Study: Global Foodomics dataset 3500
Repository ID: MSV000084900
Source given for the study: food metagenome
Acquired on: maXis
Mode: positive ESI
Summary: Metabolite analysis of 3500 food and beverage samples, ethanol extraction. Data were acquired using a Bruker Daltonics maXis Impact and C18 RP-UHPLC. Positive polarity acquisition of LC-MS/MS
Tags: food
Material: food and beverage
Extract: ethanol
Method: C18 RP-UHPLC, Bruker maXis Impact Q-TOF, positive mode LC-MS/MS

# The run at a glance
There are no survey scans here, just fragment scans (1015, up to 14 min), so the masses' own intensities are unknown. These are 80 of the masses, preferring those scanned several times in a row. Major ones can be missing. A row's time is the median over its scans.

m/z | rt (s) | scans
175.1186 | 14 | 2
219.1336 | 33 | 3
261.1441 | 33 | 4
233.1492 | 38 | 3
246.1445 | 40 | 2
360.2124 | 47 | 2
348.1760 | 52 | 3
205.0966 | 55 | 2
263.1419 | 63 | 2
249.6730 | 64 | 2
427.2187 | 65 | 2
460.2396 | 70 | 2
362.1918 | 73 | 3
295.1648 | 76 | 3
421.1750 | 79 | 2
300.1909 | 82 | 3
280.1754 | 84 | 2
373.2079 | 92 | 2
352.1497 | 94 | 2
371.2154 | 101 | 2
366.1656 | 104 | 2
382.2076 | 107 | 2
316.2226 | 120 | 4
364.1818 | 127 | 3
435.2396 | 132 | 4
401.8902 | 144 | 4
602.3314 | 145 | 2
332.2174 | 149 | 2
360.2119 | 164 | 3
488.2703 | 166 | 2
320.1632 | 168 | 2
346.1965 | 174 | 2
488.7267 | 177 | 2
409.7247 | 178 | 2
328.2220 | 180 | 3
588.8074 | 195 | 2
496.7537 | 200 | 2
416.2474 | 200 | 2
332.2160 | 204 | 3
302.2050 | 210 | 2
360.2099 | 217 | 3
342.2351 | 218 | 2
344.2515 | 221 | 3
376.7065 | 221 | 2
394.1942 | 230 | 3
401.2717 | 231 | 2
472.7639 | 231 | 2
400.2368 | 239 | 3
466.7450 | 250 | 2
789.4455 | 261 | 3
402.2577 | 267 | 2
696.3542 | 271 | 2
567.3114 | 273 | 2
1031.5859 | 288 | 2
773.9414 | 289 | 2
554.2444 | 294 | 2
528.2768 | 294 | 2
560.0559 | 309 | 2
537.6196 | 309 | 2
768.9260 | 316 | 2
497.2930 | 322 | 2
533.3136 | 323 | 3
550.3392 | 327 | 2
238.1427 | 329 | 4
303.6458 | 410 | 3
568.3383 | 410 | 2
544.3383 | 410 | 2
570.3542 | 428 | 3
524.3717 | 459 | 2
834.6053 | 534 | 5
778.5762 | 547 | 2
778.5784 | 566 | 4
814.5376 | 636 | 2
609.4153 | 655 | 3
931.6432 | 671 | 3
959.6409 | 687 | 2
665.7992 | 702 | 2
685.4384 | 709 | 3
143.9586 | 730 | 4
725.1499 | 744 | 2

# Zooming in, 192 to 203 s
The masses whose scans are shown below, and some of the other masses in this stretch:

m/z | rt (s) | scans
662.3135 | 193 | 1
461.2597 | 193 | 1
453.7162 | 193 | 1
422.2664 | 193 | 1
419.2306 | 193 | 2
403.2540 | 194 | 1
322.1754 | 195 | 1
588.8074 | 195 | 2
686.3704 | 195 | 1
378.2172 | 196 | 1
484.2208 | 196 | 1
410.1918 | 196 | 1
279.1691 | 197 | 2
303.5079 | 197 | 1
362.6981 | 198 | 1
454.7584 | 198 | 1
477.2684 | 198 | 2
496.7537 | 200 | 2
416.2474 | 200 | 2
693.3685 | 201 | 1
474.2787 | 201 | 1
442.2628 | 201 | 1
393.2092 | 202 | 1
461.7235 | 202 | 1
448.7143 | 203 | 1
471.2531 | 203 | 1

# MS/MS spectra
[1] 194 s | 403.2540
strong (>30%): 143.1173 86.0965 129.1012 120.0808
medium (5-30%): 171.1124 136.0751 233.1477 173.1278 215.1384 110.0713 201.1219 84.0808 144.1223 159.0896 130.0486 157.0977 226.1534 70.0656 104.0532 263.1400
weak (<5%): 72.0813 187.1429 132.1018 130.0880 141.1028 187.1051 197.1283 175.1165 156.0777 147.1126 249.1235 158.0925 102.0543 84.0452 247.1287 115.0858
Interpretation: C18H35N4O6+; most likely C18H34N4O6 as [M+H]+. No structure assigned. Estimated probability 0.76.
Fragment ions:
  70.0656 = C4H8N+
  72.0813 = C4H10N+
  84.0808 = C5H10N+
  86.0965 = C5H12N+
  110.0713 = C5H8N3+
  130.0486 = C5H8NO3+
  132.1018 = C6H14NO2+
  136.0751 = C8H10NO+
  143.1173 = C7H15N2O+
  157.0977 = C7H13N2O2+
  171.1124 = C8H15N2O2+
  173.1278 = C8H17N2O2+
  187.1429 = C9H19N2O2+
  201.1219 = C9H17N2O3+
  215.1384 = C10H19N2O3+
  226.1534 = C11H20N3O2+
  233.1477 = C10H21N2O4+

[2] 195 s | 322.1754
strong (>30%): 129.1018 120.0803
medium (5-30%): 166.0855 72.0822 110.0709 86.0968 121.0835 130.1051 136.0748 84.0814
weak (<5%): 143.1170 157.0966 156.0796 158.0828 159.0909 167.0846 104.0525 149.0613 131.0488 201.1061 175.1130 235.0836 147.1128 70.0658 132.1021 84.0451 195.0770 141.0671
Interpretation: Level 3: related to the [M+H]+ ion of Valylphenylalanine, CC(C)C(N)C(=O)NC(Cc1ccccc1)C(=O)O, with +C2H3NO (+57.0215 Da). 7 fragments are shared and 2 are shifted. Likely C16H23N3O4, observed as [M+H]+. The formula is firmer than the structure.
Fragment ions:
  131.0488 = C9H7O+
  136.0748 = C8H10NO+
  166.0855 = C9H12NO2+
  167.0846 = C13H11+

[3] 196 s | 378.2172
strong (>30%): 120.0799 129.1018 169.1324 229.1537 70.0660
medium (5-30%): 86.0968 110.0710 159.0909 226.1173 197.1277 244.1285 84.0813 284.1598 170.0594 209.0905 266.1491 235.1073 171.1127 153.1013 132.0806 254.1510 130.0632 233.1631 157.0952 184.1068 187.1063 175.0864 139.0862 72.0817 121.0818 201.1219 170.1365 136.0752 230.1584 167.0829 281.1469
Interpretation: Small ions: 159.0909 C10H11N2+, 132.0806 C9H10N+, 86.0968 C5H12N+, 84.0813 C5H10N+, 70.0660 C4H8N+. Formula: undetermined. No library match.

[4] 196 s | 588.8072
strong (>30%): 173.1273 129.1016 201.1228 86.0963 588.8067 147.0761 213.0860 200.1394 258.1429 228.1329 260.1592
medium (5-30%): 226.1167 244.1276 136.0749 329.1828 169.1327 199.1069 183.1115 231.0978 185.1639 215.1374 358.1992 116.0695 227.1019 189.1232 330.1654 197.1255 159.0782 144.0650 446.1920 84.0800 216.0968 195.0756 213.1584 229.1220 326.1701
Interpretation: Small ions: 144.0650 C6H10NO3+, 116.0695 C5H10NO2+, 86.0963 C5H12N+, 84.0800 C5H10N+. Formula: undetermined. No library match.

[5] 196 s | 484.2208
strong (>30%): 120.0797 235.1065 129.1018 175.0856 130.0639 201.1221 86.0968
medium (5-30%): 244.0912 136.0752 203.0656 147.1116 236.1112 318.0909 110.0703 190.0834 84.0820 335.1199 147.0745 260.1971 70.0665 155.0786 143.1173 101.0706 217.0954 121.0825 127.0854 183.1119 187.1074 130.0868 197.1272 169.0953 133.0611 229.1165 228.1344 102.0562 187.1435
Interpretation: Small ions: 147.1116 C6H15N2O2+, 130.0868 C6H12NO2+, 110.0703 C5H8N3+, 101.0706 C4H9N2O+, 86.0968 C5H12N+. Formula: undetermined. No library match.

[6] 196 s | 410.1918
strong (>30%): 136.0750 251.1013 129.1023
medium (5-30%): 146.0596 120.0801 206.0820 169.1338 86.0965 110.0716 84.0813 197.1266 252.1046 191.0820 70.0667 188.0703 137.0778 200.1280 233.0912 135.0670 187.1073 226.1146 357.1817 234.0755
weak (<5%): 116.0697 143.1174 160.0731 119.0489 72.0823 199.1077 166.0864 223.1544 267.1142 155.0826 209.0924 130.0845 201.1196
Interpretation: C19H28N3O7+; most likely C19H27N3O7 as [M+H]+. No structure assigned. Estimated probability 0.96. Likely class: Polypeptides.
Fragment ions:
  84.0813 = C5H10N+
  86.0965 = C5H12N+
  110.0716 = C5H8N3+
  116.0697 = C5H10NO2+
  119.0489 = C8H7O+
  136.0750 = C8H10NO+
  143.1174 = C7H15N2O+
  146.0596 = C9H8NO+
  166.0864 = C9H12NO2+
  169.1338 = C9H17N2O+
  187.1073 = C8H15N2O3+
  188.0703 = C11H10NO2+
  191.0820 = C10H11N2O2+
  197.1266 = C10H17N2O2+
  199.1077 = C9H15N2O3+
  200.1280 = C10H18NO3+
  206.0820 = C14H10N2+•
  223.1544 = C10H23O5+
  233.0912 = C12H13N2O3+
  234.0755 = C12H12NO4+
  251.1013 = C12H15N2O4+
Structure candidates for C19H27N3O7 [M+H]+, most likely first:
  Asp-Tyr-Ile, CCC(C)C(NC(=O)C(Cc1ccc(O)cc1)NC(=O)C(N)CC(=O)O)C(=O)O 10%
  Asp-Tyr-Leu, CC(C)CC(NC(=O)C(Cc1ccc(O)cc1)NC(=O)C(N)CC(=O)O)C(=O)O 9%
  something else 81%

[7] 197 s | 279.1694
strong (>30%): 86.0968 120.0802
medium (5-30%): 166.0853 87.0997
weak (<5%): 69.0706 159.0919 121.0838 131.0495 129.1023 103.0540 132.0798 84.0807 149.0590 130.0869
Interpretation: H-Leu-Phe-OH, C15H22N2O3, [M+H]+, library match (level 2). SMILES CC(C)CC(N)C(=O)NC(Cc1ccccc1)C(=O)O Regioisomers cannot be ruled out by MS2.
Fragment ions:
  69.0706 = C5H9+
  84.0807 = C5H10N+
  86.0968 = C5H12N+
  130.0869 = C6H12NO2+
  132.0798 = C9H10N+
  159.0919 = C10H11N2+
  166.0853 = C9H12NO2+

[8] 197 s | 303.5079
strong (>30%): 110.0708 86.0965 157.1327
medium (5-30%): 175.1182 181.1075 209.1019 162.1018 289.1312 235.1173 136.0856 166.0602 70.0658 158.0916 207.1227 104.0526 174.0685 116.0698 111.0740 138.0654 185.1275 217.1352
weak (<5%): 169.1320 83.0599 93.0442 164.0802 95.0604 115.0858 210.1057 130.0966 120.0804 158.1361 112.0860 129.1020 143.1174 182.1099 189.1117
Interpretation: Small ions: 86.0965 C5H12N+, 70.0658 C4H8N+. Formula: undetermined. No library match.

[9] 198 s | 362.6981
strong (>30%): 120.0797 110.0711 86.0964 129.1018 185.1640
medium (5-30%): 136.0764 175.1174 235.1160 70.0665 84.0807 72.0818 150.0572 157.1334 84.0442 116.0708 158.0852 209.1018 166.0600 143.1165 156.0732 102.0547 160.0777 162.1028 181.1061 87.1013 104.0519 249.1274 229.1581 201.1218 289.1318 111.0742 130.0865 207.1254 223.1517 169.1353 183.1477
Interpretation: Small ions: 157.1334 C8H17N2O+, 130.0865 C6H12NO2+, 116.0708 C5H10NO2+, 102.0547 C4H8NO2+, 86.0964 C5H12N+, 84.0807 C5H10N+, 84.0442 C4H6NO+. Formula: undetermined. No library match.

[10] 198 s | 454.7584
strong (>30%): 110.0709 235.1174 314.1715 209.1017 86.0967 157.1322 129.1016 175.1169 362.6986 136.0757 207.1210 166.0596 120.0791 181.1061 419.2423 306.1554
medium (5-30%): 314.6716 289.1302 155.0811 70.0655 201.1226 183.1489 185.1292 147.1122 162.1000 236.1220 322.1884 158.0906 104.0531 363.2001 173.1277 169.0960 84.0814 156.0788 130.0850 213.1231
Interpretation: Small ions: 147.1122 C6H15N2O2+, 136.0757 C8H10NO+, 86.0967 C5H12N+, 84.0814 C5H10N+, 70.0655 C4H8N+. Formula: undetermined. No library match.

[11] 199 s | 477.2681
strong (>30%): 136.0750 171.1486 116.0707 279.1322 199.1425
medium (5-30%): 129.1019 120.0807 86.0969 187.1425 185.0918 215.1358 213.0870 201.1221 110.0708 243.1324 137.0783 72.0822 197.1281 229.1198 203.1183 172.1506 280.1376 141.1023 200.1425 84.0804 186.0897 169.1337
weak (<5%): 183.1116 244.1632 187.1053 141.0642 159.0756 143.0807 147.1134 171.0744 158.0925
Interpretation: C24H37N4O6+; most likely C24H36N4O6 as [M+H]+. No structure assigned. Estimated probability 0.76.
Fragment ions:
  84.0804 = C5H10N+
  86.0969 = C5H12N+
  110.0708 = C5H8N3+
  116.0707 = C5H10NO2+
  136.0750 = C8H10NO+
  141.1023 = C7H13N2O+
  143.0807 = C6H11N2O2+
  147.1134 = C6H15N2O2+
  158.0925 = C6H12N3O2+
  159.0756 = C6H11N2O3+
  169.1337 = C9H17N2O+
  171.1486 = C9H19N2O+
  183.1116 = C9H15N2O2+
  185.0918 = C8H13N2O3+
  187.1425 = C9H19N2O2+
  197.1281 = C10H17N2O2+
  199.1425 = C10H19N2O2+
  200.1425 = C14H18N+
  201.1221 = C9H17N2O3+
  203.1183 = C12H15N2O+
  213.0870 = C9H13N2O4+
  243.1324 = C11H19N2O4+
  244.1632 = C11H22N3O3+
  279.1322 = C14H19N2O4+

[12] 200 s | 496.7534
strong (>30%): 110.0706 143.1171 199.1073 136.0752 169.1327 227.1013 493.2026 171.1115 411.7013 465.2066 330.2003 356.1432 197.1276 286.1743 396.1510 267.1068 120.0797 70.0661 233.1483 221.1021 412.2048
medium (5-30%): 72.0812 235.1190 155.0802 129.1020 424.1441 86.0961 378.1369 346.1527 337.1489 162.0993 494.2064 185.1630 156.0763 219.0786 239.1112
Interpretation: Small ions: 110.0706 C5H8N3+, 86.0961 C5H12N+, 72.0812 C4H10N+. Formula: undetermined. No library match.

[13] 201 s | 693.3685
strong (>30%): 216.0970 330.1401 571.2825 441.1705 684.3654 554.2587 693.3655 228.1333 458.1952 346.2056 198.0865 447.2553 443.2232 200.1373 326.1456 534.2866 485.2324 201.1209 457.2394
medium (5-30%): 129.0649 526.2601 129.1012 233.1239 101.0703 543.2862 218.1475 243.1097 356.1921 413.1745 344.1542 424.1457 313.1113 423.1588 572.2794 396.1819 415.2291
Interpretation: Small ions: 129.0649 C5H9N2O2+, 101.0703 C4H9N2O+. Formula: undetermined. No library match.

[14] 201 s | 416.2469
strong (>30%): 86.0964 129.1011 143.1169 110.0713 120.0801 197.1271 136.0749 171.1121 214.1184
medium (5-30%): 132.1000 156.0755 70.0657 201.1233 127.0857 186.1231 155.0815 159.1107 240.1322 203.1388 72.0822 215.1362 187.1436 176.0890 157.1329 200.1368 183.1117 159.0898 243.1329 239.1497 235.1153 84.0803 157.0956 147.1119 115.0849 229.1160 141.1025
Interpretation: Small ions: 147.1119 C6H15N2O2+, 141.1025 C7H13N2O+, 86.0964 C5H12N+, 84.0803 C5H10N+, 70.0657 C4H8N+. Formula: undetermined. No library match.

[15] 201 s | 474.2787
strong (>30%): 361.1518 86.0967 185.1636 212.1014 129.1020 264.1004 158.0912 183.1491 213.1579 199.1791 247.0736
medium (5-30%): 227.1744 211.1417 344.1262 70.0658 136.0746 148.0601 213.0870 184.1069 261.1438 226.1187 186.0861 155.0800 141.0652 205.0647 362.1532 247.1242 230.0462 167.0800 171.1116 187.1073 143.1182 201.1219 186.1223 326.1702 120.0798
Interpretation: Small ions: 158.0912 C6H12N3O2+, 143.1182 C7H15N2O+, 141.0652 C6H9N2O2+, 86.0967 C5H12N+, 70.0658 C4H8N+. Formula: undetermined. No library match.

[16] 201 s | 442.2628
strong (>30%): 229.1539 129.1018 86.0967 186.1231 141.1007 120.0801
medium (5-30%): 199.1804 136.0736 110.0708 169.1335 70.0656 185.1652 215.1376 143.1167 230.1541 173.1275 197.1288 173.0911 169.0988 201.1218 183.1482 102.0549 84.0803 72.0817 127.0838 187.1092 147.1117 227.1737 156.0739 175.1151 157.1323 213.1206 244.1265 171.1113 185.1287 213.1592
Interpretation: Small ions: 173.0911 C7H13N2O3+, 169.1335 C9H17N2O+, 147.1117 C6H15N2O2+, 102.0549 C4H8NO2+, 86.0967 C5H12N+, 84.0803 C5H10N+, 70.0656 C4H8N+. Formula: undetermined. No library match.

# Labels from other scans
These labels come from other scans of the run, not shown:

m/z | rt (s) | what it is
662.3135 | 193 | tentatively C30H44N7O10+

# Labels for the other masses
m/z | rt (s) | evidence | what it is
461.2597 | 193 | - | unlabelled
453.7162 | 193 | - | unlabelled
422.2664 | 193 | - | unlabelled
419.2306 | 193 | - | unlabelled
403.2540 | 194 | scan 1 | probably C18H34N4O6 [M+H]+
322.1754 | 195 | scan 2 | probably C16H23N3O4 [M+H]+
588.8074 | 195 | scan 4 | unlabelled
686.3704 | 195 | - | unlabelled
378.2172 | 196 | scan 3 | unlabelled
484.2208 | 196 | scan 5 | unlabelled
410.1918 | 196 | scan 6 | probably C19H27N3O7 [M+H]+
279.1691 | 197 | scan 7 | putatively H-Leu-Phe-OH or an isomer, C15H22N2O3 [M+H]+
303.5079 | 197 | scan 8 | unlabelled
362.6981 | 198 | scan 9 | unlabelled
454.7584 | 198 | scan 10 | unlabelled
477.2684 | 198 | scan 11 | probably C24H36N4O6 [M+H]+
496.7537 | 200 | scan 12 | unlabelled
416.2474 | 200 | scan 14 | unlabelled
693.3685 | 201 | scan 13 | unlabelled
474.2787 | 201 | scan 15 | unlabelled
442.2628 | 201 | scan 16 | unlabelled
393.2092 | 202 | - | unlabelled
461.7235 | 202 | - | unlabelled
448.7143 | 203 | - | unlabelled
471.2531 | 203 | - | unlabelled